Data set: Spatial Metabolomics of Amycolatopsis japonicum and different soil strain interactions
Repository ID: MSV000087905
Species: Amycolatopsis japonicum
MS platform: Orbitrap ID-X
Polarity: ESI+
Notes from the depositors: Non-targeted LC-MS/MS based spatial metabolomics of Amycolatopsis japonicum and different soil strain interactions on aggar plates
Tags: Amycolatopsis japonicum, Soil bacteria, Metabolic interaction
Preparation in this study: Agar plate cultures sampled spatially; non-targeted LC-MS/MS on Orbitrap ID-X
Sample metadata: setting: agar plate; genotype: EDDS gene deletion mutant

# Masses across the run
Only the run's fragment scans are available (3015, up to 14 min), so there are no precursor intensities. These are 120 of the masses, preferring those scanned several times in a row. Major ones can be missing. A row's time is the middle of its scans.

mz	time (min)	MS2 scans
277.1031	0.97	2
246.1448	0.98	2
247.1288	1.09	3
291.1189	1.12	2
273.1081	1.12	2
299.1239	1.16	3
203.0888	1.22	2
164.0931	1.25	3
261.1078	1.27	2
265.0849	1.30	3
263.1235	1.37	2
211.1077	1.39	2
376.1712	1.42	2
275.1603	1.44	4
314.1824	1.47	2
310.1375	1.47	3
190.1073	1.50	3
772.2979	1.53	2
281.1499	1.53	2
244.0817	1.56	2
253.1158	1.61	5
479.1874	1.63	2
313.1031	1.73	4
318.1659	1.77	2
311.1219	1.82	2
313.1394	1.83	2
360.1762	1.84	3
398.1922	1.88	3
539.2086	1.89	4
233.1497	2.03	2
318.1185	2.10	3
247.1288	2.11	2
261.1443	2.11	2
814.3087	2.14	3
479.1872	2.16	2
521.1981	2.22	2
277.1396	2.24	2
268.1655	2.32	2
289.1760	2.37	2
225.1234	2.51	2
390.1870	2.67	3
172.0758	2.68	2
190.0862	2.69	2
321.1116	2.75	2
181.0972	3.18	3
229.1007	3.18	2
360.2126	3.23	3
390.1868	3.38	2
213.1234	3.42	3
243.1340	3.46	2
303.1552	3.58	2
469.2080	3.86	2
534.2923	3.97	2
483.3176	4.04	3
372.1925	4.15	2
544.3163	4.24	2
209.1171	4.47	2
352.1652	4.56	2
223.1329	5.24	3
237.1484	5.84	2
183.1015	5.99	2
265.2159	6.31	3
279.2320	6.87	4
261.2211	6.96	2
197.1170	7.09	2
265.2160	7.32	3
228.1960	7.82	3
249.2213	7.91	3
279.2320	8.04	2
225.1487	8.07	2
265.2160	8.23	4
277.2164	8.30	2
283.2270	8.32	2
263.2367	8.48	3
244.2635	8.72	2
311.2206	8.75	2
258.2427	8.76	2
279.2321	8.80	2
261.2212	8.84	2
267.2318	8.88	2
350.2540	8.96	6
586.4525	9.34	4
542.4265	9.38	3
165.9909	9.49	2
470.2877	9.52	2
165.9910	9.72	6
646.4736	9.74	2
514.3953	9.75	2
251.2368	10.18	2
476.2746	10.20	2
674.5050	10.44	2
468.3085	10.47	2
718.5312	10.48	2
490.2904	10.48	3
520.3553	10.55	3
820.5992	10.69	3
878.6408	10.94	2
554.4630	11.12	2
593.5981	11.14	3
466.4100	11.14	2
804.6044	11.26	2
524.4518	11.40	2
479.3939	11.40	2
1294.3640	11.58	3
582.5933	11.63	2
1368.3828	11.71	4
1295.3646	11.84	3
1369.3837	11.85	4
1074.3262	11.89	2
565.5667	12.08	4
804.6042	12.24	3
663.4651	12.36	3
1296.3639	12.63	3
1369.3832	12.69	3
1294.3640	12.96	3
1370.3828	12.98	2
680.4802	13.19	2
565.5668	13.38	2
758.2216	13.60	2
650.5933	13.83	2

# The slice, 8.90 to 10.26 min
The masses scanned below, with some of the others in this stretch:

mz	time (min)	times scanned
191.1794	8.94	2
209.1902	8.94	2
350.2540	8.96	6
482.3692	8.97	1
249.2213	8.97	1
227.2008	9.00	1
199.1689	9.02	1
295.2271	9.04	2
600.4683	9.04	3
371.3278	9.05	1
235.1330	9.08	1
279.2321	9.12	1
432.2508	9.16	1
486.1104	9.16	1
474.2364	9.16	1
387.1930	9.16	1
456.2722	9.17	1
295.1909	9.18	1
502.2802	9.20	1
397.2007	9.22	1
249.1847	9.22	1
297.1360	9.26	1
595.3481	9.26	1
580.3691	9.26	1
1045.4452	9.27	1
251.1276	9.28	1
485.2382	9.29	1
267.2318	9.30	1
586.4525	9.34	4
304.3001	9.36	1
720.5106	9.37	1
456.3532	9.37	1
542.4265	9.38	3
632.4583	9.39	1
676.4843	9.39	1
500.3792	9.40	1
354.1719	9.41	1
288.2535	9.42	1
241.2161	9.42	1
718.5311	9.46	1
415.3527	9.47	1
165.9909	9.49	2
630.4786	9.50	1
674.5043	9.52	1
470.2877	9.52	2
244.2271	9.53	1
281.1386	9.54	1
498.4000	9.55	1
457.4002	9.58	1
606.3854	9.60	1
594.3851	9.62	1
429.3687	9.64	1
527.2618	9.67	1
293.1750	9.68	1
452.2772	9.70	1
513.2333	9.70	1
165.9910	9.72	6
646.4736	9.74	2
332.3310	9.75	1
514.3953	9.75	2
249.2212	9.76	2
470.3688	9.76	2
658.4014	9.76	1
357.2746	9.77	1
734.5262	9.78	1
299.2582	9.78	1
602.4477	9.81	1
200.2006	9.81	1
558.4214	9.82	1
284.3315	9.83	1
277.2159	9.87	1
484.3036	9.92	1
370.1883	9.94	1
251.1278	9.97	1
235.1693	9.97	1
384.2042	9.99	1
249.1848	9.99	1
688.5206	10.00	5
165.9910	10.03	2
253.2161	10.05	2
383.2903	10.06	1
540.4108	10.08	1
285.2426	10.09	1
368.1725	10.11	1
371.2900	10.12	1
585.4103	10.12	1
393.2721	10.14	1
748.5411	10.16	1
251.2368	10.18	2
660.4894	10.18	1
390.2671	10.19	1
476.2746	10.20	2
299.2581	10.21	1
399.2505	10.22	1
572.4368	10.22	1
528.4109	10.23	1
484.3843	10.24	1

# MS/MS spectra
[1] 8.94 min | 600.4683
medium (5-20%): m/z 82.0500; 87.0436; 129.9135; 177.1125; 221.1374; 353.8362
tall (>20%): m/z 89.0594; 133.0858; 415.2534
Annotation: [M+NH4]+ of C30H62O10; probably Polidocanol, CCCCCCCCCCCCOCCOCCOCCOCCOCCOCCOCCOCCOCCO or a near isomer. Likely class: Organooxygen compounds.
Annotated peaks: m/z 415.2534 C18H39O10+; m/z 221.1374 C10H21O5+; m/z 177.1125 C8H17O4+; m/z 133.0858 C6H13O3+; m/z 89.0594 C4H9O2+; m/z 87.0436 C4H7O2+

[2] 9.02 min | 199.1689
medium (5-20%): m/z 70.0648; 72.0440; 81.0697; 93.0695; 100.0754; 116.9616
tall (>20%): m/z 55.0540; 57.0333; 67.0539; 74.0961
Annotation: By mass alone: 81.0697 C6H9+, 67.0539 C5H7+, 57.0333 C3H5O+, 55.0540 C4H7+.

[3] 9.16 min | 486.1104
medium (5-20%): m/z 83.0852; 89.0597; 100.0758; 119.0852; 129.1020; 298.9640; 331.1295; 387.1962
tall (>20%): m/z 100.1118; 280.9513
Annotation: By mass alone: 129.1020 C6H13N2O+, 119.0852 C9H11+, 100.1118 C6H14N+, 100.0758 C5H10NO+, 89.0597 C4H9O2+, 83.0852 C6H11+.

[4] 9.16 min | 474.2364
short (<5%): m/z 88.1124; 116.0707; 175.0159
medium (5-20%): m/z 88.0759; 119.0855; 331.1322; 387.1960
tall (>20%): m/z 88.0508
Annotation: By mass alone: 119.0855 C9H11+, 88.0759 C4H10NO+. Ranked ion formulas (unconfirmed): C26H33N3NaO4+, score 0.08.

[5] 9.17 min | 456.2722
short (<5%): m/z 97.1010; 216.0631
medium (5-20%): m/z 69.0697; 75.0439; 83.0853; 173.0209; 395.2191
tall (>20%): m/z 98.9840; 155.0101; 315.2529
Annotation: Composition C20H43NO8P+; not identified further. Likely class: Glycerophospholipids.
Annotated peaks: m/z 395.2191 C18H36O7P+ (loss of C2H7NO); m/z 315.2529 C18H35O4+; m/z 173.0209 C3H10O6P+; m/z 155.0101 C3H8O5P+; m/z 98.9840 H4O4P+; m/z 97.1010 C7H13+; m/z 83.0853 C6H11+; m/z 75.0439 C3H7O2+; m/z 69.0697 C5H9+

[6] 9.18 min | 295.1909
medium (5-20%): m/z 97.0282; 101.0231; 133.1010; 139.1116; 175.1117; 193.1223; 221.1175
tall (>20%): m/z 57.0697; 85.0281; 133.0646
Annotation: Composition C17H27O4+; not identified further.
Annotated peaks: m/z 221.1175 C13H17O3+ (loss of C4H10O); m/z 193.1223 C12H17O2+; m/z 175.1117 C12H15O+; m/z 139.1116 C9H15O+; m/z 133.1010 C10H13+; m/z 133.0646 C9H9O+; m/z 101.0231 C4H5O3+; m/z 97.0282 C5H5O2+; m/z 85.0281 C4H5O2+; m/z 57.0697 C4H9+

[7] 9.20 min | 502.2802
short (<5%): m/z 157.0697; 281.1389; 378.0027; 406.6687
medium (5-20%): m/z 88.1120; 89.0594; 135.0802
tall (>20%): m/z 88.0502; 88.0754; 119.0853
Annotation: By mass alone: 135.0802 C9H11O+, 119.0853 C9H11+, 89.0594 C4H9O2+, 88.1120 C5H14N+, 88.0754 C4H10NO+.

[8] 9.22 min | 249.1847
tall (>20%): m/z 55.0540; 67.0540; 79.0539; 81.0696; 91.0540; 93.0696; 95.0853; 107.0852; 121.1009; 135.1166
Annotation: Composition C16H25O2+; not identified further.
Annotated peaks: m/z 135.1166 C10H15+; m/z 121.1009 C9H13+; m/z 107.0852 C8H11+; m/z 95.0853 C7H11+; m/z 93.0696 C7H9+; m/z 91.0540 C7H7+; m/z 81.0696 C6H9+; m/z 79.0539 C6H7+; m/z 67.0540 C5H7+; m/z 55.0540 C4H7+

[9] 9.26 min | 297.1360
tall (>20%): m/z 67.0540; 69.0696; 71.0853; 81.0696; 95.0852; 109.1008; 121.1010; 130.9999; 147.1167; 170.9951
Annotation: By mass alone: 147.1167 C11H15+, 121.1010 C9H13+, 109.1008 C8H13+, 95.0852 C7H11+, 81.0696 C6H9+, 71.0853 C5H11+, 69.0696 C5H9+, 67.0540 C5H7+. Ranked ion formulas (unconfirmed): C15H22ClN2O2+, score 0.21.

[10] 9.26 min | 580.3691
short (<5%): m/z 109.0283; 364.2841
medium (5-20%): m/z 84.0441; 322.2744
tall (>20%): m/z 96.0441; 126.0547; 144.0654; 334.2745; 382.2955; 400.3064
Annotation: Ion C28H54NO11+, likely [M+H]+ of C28H53NO11; structure open. Likely class: Organooxygen compounds.
Chance of each structure for C28H53NO11 [M+H]+: CCCCCCCCCCCCCCCC(=O)NC1C(OC2OC(CO)C(O)C(O)C2O)OC(CO)C(O)C1O (in silico) (9%); CCCCCCCCCCCCCCCC(=O)NC1C(O)OC(CO)C(OC2OC(CO)C(O)C(O)C2O)C1O (in silico) (7%); CCCCCCCCCCCCCCCC(=O)NC1C(OC2C(O)C(O)C(O)C(O)C2O)OC(CO)C(O)C1O (in silico) (3%); not listed (81%)
Annotated peaks: m/z 400.3064 C22H42NO5+; m/z 382.2955 C22H40NO4+; m/z 322.2744 C20H36NO2+; m/z 144.0654 C6H10NO3+; m/z 126.0547 C6H8NO2+; m/z 96.0441 C5H6NO+; m/z 84.0441 C4H6NO+

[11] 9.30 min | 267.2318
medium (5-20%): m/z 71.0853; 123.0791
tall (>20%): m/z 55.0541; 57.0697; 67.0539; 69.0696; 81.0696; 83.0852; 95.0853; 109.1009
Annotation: Composition C17H31O2+; not identified further.
Chance of each structure for C17H32O3 [M+H-H2O]+: 10-oxoheptadecanoic acid, CCCCCCCC(=O)CCCCCCCCC(=O)O (in silico) (13%); 13-oxoheptadecanoic acid, CCCCC(=O)CCCCCCCCCCCC(=O)O (4%); not listed (83%)
Annotated peaks: m/z 109.1009 C8H13+; m/z 95.0853 C7H11+; m/z 83.0852 C6H11+; m/z 81.0696 C6H9+; m/z 71.0853 C5H11+; m/z 69.0696 C5H9+; m/z 67.0539 C5H7+; m/z 57.0697 C4H9+; m/z 55.0541 C4H7+

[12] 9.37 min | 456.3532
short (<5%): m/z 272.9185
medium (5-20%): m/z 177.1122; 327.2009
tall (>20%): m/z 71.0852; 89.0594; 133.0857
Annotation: Ion C22H50NO8+, likely [M+NH4]+ of C22H46O8; structure open. Likely class: Organooxygen compounds.
Chance of each structure for C22H46O8 [M+NH4]+: CCCCCCCCOCCOCCOCCOCCOCCOCCOCCO (47%); CCCCC(CC)COCCOCCOCCOCCOCCOCCOCCO (9%); not listed (44%)
Annotated peaks: m/z 327.2009 C14H31O8+; m/z 177.1122 C8H17O4+; m/z 133.0857 C6H13O3+; m/z 89.0594 C4H9O2+; m/z 71.0852 C5H11+

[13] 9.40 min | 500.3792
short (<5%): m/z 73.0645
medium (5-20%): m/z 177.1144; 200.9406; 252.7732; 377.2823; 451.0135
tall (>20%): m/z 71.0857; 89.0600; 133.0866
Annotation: Ion C24H54NO9+, likely [M+NH4]+ of C24H50O9; structure open. Likely class: Organooxygen compounds.
Annotated peaks: m/z 133.0866 C6H13O3+; m/z 89.0600 C4H9O2+; m/z 73.0645 C4H9O+; m/z 71.0857 C5H11+

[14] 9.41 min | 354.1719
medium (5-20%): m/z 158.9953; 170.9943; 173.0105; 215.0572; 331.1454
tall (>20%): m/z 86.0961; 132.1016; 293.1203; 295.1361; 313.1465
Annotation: By mass alone: 132.1016 C6H14NO2+, 86.0961 C5H12N+.

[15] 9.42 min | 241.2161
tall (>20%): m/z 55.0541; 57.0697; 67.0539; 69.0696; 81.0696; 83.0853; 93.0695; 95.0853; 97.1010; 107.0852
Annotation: Composition C15H29O2+; not identified further.
Annotated peaks: m/z 107.0852 C8H11+; m/z 97.1010 C7H13+; m/z 95.0853 C7H11+; m/z 93.0695 C7H9+; m/z 83.0853 C6H11+; m/z 81.0696 C6H9+; m/z 69.0696 C5H9+; m/z 67.0539 C5H7+; m/z 57.0697 C4H9+; m/z 55.0541 C4H7+

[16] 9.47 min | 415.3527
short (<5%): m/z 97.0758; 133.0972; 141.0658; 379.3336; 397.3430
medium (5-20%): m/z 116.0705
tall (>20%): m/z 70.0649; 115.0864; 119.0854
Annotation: Ion C23H47N2O4+, likely [M+H]+ of C23H46N2O4; structure open.
Chance of each structure for C23H46N2O4 [M+H]+: 3-hydroxyoctadecanoyl ornithine, CCCCCCCCCCCCCCCC(O)CC(=O)NC(CCCN)C(=O)O (19%); not listed (81%)
Annotated peaks: m/z 119.0854 C9H11+; m/z 116.0705 C5H10NO2+; m/z 115.0864 C5H11N2O+; m/z 70.0649 C4H8N+

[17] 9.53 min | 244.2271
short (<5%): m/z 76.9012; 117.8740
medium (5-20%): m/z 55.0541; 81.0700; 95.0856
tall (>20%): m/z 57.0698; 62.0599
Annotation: Neutral formula C14H29NO2 ([M+H]+); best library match N-lauroylethanolamine, SMILES CCCCCCCCCCCC(=O)NCCO. Shorthand NAE 12:0. Branching and double-bond position are not determined by this spectrum. Belongs to Organic nitrogen compounds / Organonitrogen compounds.
Annotated peaks: m/z 95.0856 C7H11+; m/z 81.0700 C6H9+; m/z 62.0599 C2H8NO+; m/z 57.0698 C4H9+; m/z 55.0541 C4H7+

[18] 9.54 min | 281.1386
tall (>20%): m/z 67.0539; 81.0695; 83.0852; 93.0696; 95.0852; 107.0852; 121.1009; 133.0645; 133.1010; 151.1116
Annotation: Ion C15H21O5+, likely [M+H]+ of C15H20O5; structure open.
Annotated peaks: m/z 151.1116 C10H15O+; m/z 133.1010 C10H13+; m/z 133.0645 C9H9O+; m/z 121.1009 C9H13+; m/z 107.0852 C8H11+; m/z 95.0852 C7H11+; m/z 93.0696 C7H9+; m/z 83.0852 C6H11+; m/z 81.0695 C6H9+; m/z 67.0539 C5H7+

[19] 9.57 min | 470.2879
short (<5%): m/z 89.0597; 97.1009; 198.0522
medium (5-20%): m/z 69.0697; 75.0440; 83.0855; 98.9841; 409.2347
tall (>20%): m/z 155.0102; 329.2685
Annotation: Composition C21H45NO8P+; not identified further. Likely class: Glycerophospholipids.
Annotated peaks: m/z 409.2347 C19H38O7P+ (loss of C2H7NO); m/z 329.2685 C19H37O4+; m/z 198.0522 C5H13NO5P+; m/z 155.0102 C3H8O5P+; m/z 98.9841 H4O4P+; m/z 97.1009 C7H13+; m/z 89.0597 C4H9O2+; m/z 83.0855 C6H11+; m/z 75.0440 C3H7O2+; m/z 69.0697 C5H9+

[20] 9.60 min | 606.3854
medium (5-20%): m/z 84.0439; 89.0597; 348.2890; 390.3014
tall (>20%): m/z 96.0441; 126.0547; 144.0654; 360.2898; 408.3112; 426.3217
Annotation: Mass differences fit C6H12O6 to 426.3217. By mass alone: 144.0654 C6H10NO3+, 126.0547 C6H8NO2+, 96.0441 C5H6NO+, 89.0597 C4H9O2+, 84.0439 C4H6NO+.

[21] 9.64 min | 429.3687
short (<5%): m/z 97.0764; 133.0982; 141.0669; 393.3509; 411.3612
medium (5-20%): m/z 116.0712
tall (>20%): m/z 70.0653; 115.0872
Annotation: Ion C24H49N2O4+, likely [M+H]+ of C24H48N2O4; structure open. Likely class: Carboxylic acids and derivatives.
Chance of each structure for C24H48N2O4 [M+H]+: CCCCCCCCCCCCCCCCC(O)CC(=O)NC(CCCN)C(=O)O (in silico) (21%); not listed (79%)
Annotated peaks: m/z 116.0712 C5H10NO2+; m/z 115.0872 C5H11N2O+; m/z 70.0653 C4H8N+

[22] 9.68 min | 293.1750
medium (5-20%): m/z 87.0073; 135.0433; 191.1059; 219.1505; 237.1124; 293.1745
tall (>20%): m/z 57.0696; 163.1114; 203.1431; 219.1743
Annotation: Ion C17H25O4+, likely [M+H]+ of C17H24O4; structure open.
Chance of each structure for C17H24O4 [M+H]+: 3-(3,5-ditert-butyl-4-hydroxyphenyl)-2-oxopropanoic acid, CC(C)(C)c1cc(CC(=O)C(=O)O)cc(C(C)(C)C)c1O (48%); not listed (52%)
Annotated peaks: m/z 293.1745 C17H25O4+ (precursor); m/z 237.1124 C13H17O4+ (loss of C4H8); m/z 219.1743 C15H23O+ (loss of C2H2O3); m/z 203.1431 C14H19O+ (loss of C3H6O3); m/z 191.1059 C12H15O2+; m/z 163.1114 C11H15O+; m/z 135.0433 C8H7O2+; m/z 87.0073 C3H3O3+; m/z 57.0696 C4H9+

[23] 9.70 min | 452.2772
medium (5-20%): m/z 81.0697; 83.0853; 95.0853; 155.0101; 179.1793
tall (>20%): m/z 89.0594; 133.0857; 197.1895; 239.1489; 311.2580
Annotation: lysophosphatidylethanolamine; LPE 16:1; C21H42NO7P; [M+H]+.
Annotated peaks: m/z 311.2580 C19H35O3+; m/z 197.1895 C13H25O+; m/z 179.1793 C13H23+; m/z 155.0101 C3H8O5P+; m/z 133.0857 C6H13O3+; m/z 95.0853 C7H11+; m/z 89.0594 C4H9O2+; m/z 83.0853 C6H11+; m/z 81.0697 C6H9+

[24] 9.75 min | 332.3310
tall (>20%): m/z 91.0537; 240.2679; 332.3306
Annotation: Composition C23H42N+; not identified further.
Annotated peaks: m/z 332.3306 C23H42N+ (precursor); m/z 240.2679 C16H34N+ (loss of C7H8); m/z 91.0537 C7H7+

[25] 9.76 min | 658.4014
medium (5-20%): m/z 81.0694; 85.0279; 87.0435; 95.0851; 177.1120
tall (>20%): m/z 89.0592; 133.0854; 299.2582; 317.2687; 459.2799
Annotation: Ion formula probably C30H60NO14+.
Annotated peaks: m/z 459.2799 C20H43O11+; m/z 317.2687 C18H37O4+; m/z 299.2582 C18H35O3+; m/z 177.1120 C8H17O4+; m/z 133.0854 C6H13O3+; m/z 95.0851 C7H11+; m/z 89.0592 C4H9O2+; m/z 87.0435 C4H7O2+; m/z 85.0279 C4H5O2+; m/z 81.0694 C6H9+

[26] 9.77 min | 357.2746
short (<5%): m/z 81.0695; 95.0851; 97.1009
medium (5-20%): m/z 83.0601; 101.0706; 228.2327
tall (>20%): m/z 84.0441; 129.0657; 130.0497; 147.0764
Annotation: Level 2: Gln-C14:0 | C19H36N2O4 | [M+H]+ | CCCCCCCCCCCCCC(=O)NC(CCC(N)=O)C(=O)O Chain, branch and double-bond positions are not determined.
Annotated peaks: m/z 228.2327 C14H30NO+; m/z 147.0764 C5H11N2O3+; m/z 130.0497 C5H8NO3+; m/z 129.0657 C5H9N2O2+; m/z 101.0706 C4H9N2O+; m/z 97.1009 C7H13+; m/z 95.0851 C7H11+; m/z 84.0441 C4H6NO+; m/z 83.0601 C4H7N2+; m/z 81.0695 C6H9+

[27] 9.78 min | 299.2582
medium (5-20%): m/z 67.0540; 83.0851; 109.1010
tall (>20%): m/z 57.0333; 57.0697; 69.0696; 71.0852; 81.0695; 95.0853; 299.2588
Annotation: Composition C18H35O3+; not identified further. Likely class: Glycerolipids. May be an in-source fragment.
Annotated peaks: m/z 299.2588 C18H35O3+ (precursor); m/z 109.1010 C8H13+; m/z 95.0853 C7H11+; m/z 83.0851 C6H11+; m/z 81.0695 C6H9+; m/z 71.0852 C5H11+; m/z 69.0696 C5H9+; m/z 67.0540 C5H7+; m/z 57.0697 C4H9+; m/z 57.0333 C3H5O+

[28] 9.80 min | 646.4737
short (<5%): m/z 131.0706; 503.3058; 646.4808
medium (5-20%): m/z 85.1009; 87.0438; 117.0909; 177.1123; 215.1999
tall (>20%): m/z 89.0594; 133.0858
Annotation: Level 3: related to the [M+NH4]+ ion of Polidocanol, CCCCCCCCCCCCOCCOCCOCCOCCOCCOCCOCCOCCOCCO, with +CH2O2 (+46.0055 Da). So [M+NH4]+ of C31H64O12. Treat the relationship as a lead only.
Annotated peaks: m/z 215.1999 C13H27O2+; m/z 177.1123 C8H17O4+; m/z 133.0858 C6H13O3+; m/z 131.0706 C6H11O3+; m/z 117.0909 C6H13O2+; m/z 89.0594 C4H9O2+; m/z 87.0438 C4H7O2+; m/z 85.1009 C6H13+

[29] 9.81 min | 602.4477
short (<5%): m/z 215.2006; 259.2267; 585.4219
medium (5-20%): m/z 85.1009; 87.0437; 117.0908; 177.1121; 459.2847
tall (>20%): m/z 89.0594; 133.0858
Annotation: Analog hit: Polidocanol | CCCCCCCCCCCCOCCOCCOCCOCCOCCOCCOCCOCCOCCO | [M+NH4]+ | delta +1.9793 | +O -CH2. So [M+NH4]+ of C29H60O11. The scaffold is a hypothesis.
Annotated peaks: m/z 585.4219 C29H61O11+ (loss of NH3); m/z 259.2267 C15H31O3+; m/z 215.2006 C13H27O2+; m/z 177.1121 C8H17O4+; m/z 133.0858 C6H13O3+; m/z 117.0908 C6H13O2+; m/z 89.0594 C4H9O2+; m/z 87.0437 C4H7O2+; m/z 85.1009 C6H13+

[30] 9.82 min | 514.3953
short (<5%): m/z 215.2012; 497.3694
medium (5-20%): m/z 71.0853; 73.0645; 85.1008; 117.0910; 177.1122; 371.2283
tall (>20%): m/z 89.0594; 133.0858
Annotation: Ion C25H56NO9+, likely [M+NH4]+ of C25H52O9; structure open. Likely class: Organooxygen compounds.
Chance of each structure for C25H52O9 [M+NH4]+: CCCCCCCCCOCCOCCOCCOCCOCCOCCOCCOCCO (46%); CC(C)CCCCCCOCCOCCOCCOCCOCCOCCOCCOCCO (in silico) (3%); not listed (51%)
Annotated peaks: m/z 371.2283 C16H35O9+; m/z 177.1122 C8H17O4+; m/z 133.0858 C6H13O3+; m/z 117.0910 C6H13O2+; m/z 89.0594 C4H9O2+; m/z 85.1008 C6H13+; m/z 73.0645 C4H9O+; m/z 71.0853 C5H11+

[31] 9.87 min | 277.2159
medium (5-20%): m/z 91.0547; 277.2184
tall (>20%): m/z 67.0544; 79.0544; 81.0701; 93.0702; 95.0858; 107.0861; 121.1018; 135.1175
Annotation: Composition C18H29O2+; not identified further. Likely class: Fatty Acyls.
Annotated peaks: m/z 277.2184 C18H29O2+ (precursor); m/z 135.1175 C10H15+; m/z 121.1018 C9H13+; m/z 107.0861 C8H11+; m/z 95.0858 C7H11+; m/z 93.0702 C7H9+; m/z 91.0547 C7H7+; m/z 81.0701 C6H9+; m/z 79.0544 C6H7+; m/z 67.0544 C5H7+

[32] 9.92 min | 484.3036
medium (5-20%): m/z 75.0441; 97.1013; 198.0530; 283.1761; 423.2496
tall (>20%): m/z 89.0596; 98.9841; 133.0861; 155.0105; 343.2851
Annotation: Composition C22H47NO8P+; not identified further. Likely class: Glycerophospholipids.
Annotated peaks: m/z 423.2496 C20H40O7P+ (loss of C2H7NO); m/z 198.0530 C5H13NO5P+; m/z 155.0105 C3H8O5P+; m/z 133.0861 C6H13O3+; m/z 98.9841 H4O4P+; m/z 97.1013 C7H13+; m/z 89.0596 C4H9O2+; m/z 75.0441 C3H7O2+

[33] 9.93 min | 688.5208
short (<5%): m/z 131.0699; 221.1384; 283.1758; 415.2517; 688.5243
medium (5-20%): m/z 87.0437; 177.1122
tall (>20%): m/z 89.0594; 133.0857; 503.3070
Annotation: Ion C34H74NO12+, likely [M+NH4]+ of C34H70O12; structure open. Likely class: Organooxygen compounds.
Chance of each structure for C34H70O12 [M+NH4]+: CCCCCCCCCCCCOCCOCCOCCOCCOCCOCCOCCOCCOCCOCCOCCO (36%); CCCCCCCCCCC(C)OCCOCCOCCOCCOCCOCCOCCOCCOCCOCCOCCO (in silico) (4%); not listed (60%)
Annotated peaks: m/z 688.5243 C34H74NO12+ (precursor); m/z 503.3070 C22H47O12+; m/z 177.1122 C8H17O4+; m/z 133.0857 C6H13O3+; m/z 89.0594 C4H9O2+; m/z 87.0437 C4H7O2+

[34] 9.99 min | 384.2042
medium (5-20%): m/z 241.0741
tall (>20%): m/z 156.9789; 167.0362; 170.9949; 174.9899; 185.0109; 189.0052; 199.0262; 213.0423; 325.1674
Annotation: Likely metal adduct ion.

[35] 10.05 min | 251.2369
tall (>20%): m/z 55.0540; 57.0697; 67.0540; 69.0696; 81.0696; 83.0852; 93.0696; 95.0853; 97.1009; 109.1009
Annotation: Composition C17H31O+; not identified further.
Annotated peaks: m/z 109.1009 C8H13+; m/z 97.1009 C7H13+; m/z 95.0853 C7H11+; m/z 93.0696 C7H9+; m/z 83.0852 C6H11+; m/z 81.0696 C6H9+; m/z 69.0696 C5H9+; m/z 67.0540 C5H7+; m/z 57.0697 C4H9+; m/z 55.0540 C4H7+

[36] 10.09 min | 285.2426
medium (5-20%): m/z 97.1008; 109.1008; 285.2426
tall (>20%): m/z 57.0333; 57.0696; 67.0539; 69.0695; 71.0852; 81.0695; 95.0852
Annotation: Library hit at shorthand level: MG 14:0 | C17H34O4 | [M+H-H2O]+. Belongs to monoacylglycerol.
Annotated peaks: m/z 285.2426 C17H33O3+ (precursor); m/z 109.1008 C8H13+; m/z 97.1008 C7H13+; m/z 95.0852 C7H11+; m/z 81.0695 C6H9+; m/z 71.0852 C5H11+; m/z 69.0695 C5H9+; m/z 67.0539 C5H7+; m/z 57.0696 C4H9+; m/z 57.0333 C3H5O+

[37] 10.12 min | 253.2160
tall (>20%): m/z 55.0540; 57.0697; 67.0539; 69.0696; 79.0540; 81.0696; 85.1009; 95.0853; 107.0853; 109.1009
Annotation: Composition C16H29O2+; not identified further. Likely class: Fatty Acyls.
Annotated peaks: m/z 109.1009 C8H13+; m/z 107.0853 C8H11+; m/z 95.0853 C7H11+; m/z 85.1009 C6H13+; m/z 81.0696 C6H9+; m/z 79.0540 C6H7+; m/z 69.0696 C5H9+; m/z 67.0539 C5H7+; m/z 57.0697 C4H9+; m/z 55.0540 C4H7+

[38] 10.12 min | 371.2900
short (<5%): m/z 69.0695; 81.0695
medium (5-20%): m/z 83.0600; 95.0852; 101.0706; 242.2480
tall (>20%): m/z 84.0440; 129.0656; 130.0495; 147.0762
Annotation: Ion C20H39N2O4+, likely [M+H]+ of C20H38N2O4; structure open. Likely class: Carboxylic acids and derivatives.
Chance of each structure for C20H38N2O4 [M+H]+: 5-amino-5-oxo-2-(pentadecanoylamino)pentanoic acid, CCCCCCCCCCCCCCC(=O)NC(CCC(N)=O)C(=O)O (in silico) (9%); not listed (91%)
Annotated peaks: m/z 242.2480 C15H32NO+; m/z 147.0762 C5H11N2O3+; m/z 130.0495 C5H8NO3+; m/z 129.0656 C5H9N2O2+; m/z 101.0706 C4H9N2O+; m/z 95.0852 C7H11+; m/z 84.0440 C4H6NO+; m/z 83.0600 C4H7N2+; m/z 81.0695 C6H9+

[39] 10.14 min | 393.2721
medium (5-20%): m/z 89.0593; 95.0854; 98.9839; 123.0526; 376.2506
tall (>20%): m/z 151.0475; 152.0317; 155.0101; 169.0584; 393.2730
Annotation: Appears at about the same time as scan 38, and the two masses fit one molecule, C20H38N2O4, as [M+H]+ there and [M+Na]+ here. The ion is then C20H38N2NaO4+.
Chance of each structure for C20H38N2O4 [M+Na]+: 5-amino-5-oxo-2-(pentadecanoylamino)pentanoic acid, CCCCCCCCCCCCCCC(=O)NC(CCC(N)=O)C(=O)O (in silico) (7%); not listed (93%)
Annotated peaks: m/z 393.2730 C20H38N2NaO4+ (precursor); m/z 169.0584 C5H10N2NaO3+; m/z 152.0317 C5H7NNaO3+; m/z 151.0475 C5H8N2NaO2+; m/z 123.0526 C4H8N2NaO+; m/z 95.0854 C7H11+

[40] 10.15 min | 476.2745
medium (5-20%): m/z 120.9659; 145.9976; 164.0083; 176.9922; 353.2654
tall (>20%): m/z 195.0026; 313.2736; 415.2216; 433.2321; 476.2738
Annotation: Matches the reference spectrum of LPE 16:0: C21H44NO7P, ion [M+Na]+. Branching and the place of the chain on the backbone are not determined. Class: lysophosphatidylethanolamine.
Annotated peaks: m/z 476.2738 C21H44NNaO7P+ (precursor); m/z 433.2321 C19H39NaO7P+ (loss of C2H5N); m/z 415.2216 C19H37NaO6P+ (loss of C2H7NO); m/z 353.2654 C19H38NaO4+; m/z 313.2736 C19H37O3+; m/z 195.0026 C3H9NaO6P+; m/z 176.9922 C3H7NaO5P+; m/z 164.0083 C2H8NNaO4P+; m/z 145.9976 C2H6NNaO3P+

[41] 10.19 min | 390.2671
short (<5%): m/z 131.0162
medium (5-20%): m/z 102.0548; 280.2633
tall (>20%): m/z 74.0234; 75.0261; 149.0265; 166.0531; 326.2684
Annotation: Ion C20H40NO4S+, likely [M+H]+ of C20H39NO4S; structure open. Likely class: Carboxylic acids and derivatives.
Chance of each structure for C20H39NO4S [M+H]+: 4-methylsulfinyl-2-(pentadecanoylamino)butanoic acid, CCCCCCCCCCCCCCC(=O)NC(CCS(C)=O)C(=O)O (in silico) (11%); not listed (89%)
Annotated peaks: m/z 326.2684 C19H36NO3+ (loss of CH4OS); m/z 280.2633 C18H34NO+; m/z 166.0531 C5H12NO3S+; m/z 149.0265 C5H9O3S+; m/z 102.0548 C4H8NO2+; m/z 75.0261 C3H7S+; m/z 74.0234 C2H4NO2+

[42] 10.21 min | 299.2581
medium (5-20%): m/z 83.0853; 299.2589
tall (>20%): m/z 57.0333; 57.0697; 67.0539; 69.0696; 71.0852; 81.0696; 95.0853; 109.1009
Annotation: Composition C18H35O3+; not identified further. Likely class: Glycerolipids.
Annotated peaks: m/z 299.2589 C18H35O3+ (precursor); m/z 109.1009 C8H13+; m/z 95.0853 C7H11+; m/z 83.0853 C6H11+; m/z 81.0696 C6H9+; m/z 71.0852 C5H11+; m/z 69.0696 C5H9+; m/z 67.0539 C5H7+; m/z 57.0697 C4H9+; m/z 57.0333 C3H5O+

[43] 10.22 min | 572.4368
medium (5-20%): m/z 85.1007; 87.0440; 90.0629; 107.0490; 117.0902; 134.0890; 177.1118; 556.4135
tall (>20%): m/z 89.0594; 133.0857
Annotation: Ion C28H62NO10+, likely [M+NH4]+ of C28H58O10; structure open.
Chance of each structure for C28H58O10 [M+NH4]+: CCCCCCCCCCOCCOCCOCCOCCOCCOCCOCCOCCOCCO (13%); CCCCCCC(CCC)OCCOCCOCCOCCOCCOCCOCCOCCOCCO (5%); CCCCCCCCC(C)OCCOCCOCCOCCOCCOCCOCCOCCOCCO (in silico) (4%); not listed (78%)
Annotated peaks: m/z 177.1118 C8H17O4+; m/z 133.0857 C6H13O3+; m/z 117.0902 C6H13O2+; m/z 107.0490 C7H7O+; m/z 89.0594 C4H9O2+; m/z 87.0440 C4H7O2+; m/z 85.1007 C6H13+

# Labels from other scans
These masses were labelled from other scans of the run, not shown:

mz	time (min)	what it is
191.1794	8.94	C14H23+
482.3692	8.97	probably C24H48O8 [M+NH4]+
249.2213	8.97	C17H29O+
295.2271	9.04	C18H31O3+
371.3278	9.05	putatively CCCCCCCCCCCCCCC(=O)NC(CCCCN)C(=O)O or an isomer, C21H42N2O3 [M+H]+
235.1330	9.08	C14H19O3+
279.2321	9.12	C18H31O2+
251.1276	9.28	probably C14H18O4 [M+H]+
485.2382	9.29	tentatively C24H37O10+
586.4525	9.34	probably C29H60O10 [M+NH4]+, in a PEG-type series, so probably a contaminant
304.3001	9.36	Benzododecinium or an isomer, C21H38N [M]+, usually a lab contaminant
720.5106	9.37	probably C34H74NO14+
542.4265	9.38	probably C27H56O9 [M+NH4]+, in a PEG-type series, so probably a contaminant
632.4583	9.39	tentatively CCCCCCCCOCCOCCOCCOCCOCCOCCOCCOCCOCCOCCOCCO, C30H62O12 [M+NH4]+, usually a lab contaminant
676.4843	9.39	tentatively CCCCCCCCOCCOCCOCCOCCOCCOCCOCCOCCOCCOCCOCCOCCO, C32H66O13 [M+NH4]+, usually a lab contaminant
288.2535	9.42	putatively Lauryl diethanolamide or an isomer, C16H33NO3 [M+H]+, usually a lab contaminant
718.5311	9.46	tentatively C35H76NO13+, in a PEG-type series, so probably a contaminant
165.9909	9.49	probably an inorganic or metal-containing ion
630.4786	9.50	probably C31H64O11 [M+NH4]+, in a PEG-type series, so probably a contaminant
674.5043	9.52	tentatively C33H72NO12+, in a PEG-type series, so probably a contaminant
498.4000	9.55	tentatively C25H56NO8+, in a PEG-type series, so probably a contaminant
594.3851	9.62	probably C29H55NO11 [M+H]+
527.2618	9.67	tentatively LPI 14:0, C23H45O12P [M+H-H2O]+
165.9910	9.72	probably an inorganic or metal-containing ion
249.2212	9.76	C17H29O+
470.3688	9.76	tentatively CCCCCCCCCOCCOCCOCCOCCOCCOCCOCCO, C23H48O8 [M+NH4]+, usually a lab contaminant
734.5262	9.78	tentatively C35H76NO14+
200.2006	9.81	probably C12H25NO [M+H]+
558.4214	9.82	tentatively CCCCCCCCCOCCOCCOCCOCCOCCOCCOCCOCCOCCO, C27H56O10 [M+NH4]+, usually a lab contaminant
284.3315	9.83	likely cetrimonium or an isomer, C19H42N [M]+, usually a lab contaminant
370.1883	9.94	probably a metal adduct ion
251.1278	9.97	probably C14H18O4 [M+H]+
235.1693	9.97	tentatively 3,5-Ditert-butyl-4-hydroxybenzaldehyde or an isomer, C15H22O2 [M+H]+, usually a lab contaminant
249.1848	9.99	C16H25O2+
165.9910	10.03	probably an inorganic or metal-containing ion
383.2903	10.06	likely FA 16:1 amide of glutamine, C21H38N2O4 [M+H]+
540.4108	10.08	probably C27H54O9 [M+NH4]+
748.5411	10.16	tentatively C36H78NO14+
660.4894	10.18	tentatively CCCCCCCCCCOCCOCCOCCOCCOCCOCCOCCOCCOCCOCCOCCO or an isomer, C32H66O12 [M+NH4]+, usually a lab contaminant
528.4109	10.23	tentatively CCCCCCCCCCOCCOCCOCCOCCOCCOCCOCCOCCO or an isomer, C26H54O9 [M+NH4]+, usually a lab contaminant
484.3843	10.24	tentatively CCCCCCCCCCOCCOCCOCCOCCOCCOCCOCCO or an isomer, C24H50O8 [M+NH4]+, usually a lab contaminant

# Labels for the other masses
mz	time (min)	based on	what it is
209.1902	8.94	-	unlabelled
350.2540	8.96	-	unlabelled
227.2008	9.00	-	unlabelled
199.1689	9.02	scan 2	unlabelled
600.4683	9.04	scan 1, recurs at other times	likely Polidocanol or an isomer, C30H62O10 [M+NH4]+, usually a lab contaminant (perhaps background, or a peak's tail)
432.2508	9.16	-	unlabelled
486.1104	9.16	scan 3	unlabelled
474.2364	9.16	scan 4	unlabelled
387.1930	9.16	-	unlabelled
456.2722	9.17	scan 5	C20H43NO8P+
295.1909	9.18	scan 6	C17H27O4+
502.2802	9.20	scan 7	unlabelled
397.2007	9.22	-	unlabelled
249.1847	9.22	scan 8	C16H25O2+
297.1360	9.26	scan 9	unlabelled
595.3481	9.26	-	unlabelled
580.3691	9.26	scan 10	probably C28H53NO11 [M+H]+
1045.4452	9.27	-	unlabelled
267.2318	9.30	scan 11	C17H31O2+
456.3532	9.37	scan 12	probably C22H46O8 [M+NH4]+
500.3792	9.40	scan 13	probably C24H50O9 [M+NH4]+
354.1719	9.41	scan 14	unlabelled
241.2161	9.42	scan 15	C15H29O2+
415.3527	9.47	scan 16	probably C23H46N2O4 [M+H]+
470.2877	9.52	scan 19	C21H45NO8P+
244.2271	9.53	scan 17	putatively N-lauroylethanolamine or an isomer, C14H29NO2 [M+H]+
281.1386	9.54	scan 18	probably C15H20O5 [M+H]+
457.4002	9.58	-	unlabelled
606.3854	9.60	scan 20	unlabelled
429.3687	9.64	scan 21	probably C24H48N2O4 [M+H]+
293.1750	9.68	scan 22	probably C17H24O4 [M+H]+
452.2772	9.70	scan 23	LPE 16:1, C21H42NO7P [M+H]+
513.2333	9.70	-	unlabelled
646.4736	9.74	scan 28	probably C31H64O12 [M+NH4]+, in a PEG-type series, so probably a contaminant
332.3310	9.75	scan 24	C23H42N+
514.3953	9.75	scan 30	probably C25H52O9 [M+NH4]+, in a PEG-type series, so probably a contaminant
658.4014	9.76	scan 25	tentatively C30H60NO14+
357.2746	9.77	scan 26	putatively Gln-C14:0 or an isomer, C19H36N2O4 [M+H]+
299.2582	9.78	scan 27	C18H35O3+
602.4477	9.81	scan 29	probably C29H60O11 [M+NH4]+, in a PEG-type series, so probably a contaminant
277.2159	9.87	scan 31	C18H29O2+
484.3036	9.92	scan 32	C22H47NO8P+
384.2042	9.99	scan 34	probably a metal adduct ion
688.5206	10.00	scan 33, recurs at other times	probably C34H70O12 [M+NH4]+ (perhaps background, or a peak's tail)
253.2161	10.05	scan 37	C16H29O2+
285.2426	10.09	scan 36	putatively MG 14:0, C17H34O4 [M+H-H2O]+
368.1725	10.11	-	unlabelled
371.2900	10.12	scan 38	probably C20H38N2O4 [M+H]+
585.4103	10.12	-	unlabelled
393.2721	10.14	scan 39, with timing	probably [M+Na]+ of the molecule that gives 371.2900 (C20H38N2O4)
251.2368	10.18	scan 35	C17H31O+
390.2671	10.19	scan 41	probably C20H39NO4S [M+H]+
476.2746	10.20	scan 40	putatively LPE 16:0, C21H44NO7P [M+Na]+
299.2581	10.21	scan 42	C18H35O3+
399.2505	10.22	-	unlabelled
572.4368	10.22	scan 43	probably C28H58O10 [M+NH4]+

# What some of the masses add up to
- At 10.12 min, 2 masses probably come from one molecule, C20H38N2O4: 371.2900 [M+H]+ and 393.2721 [M+Na]+.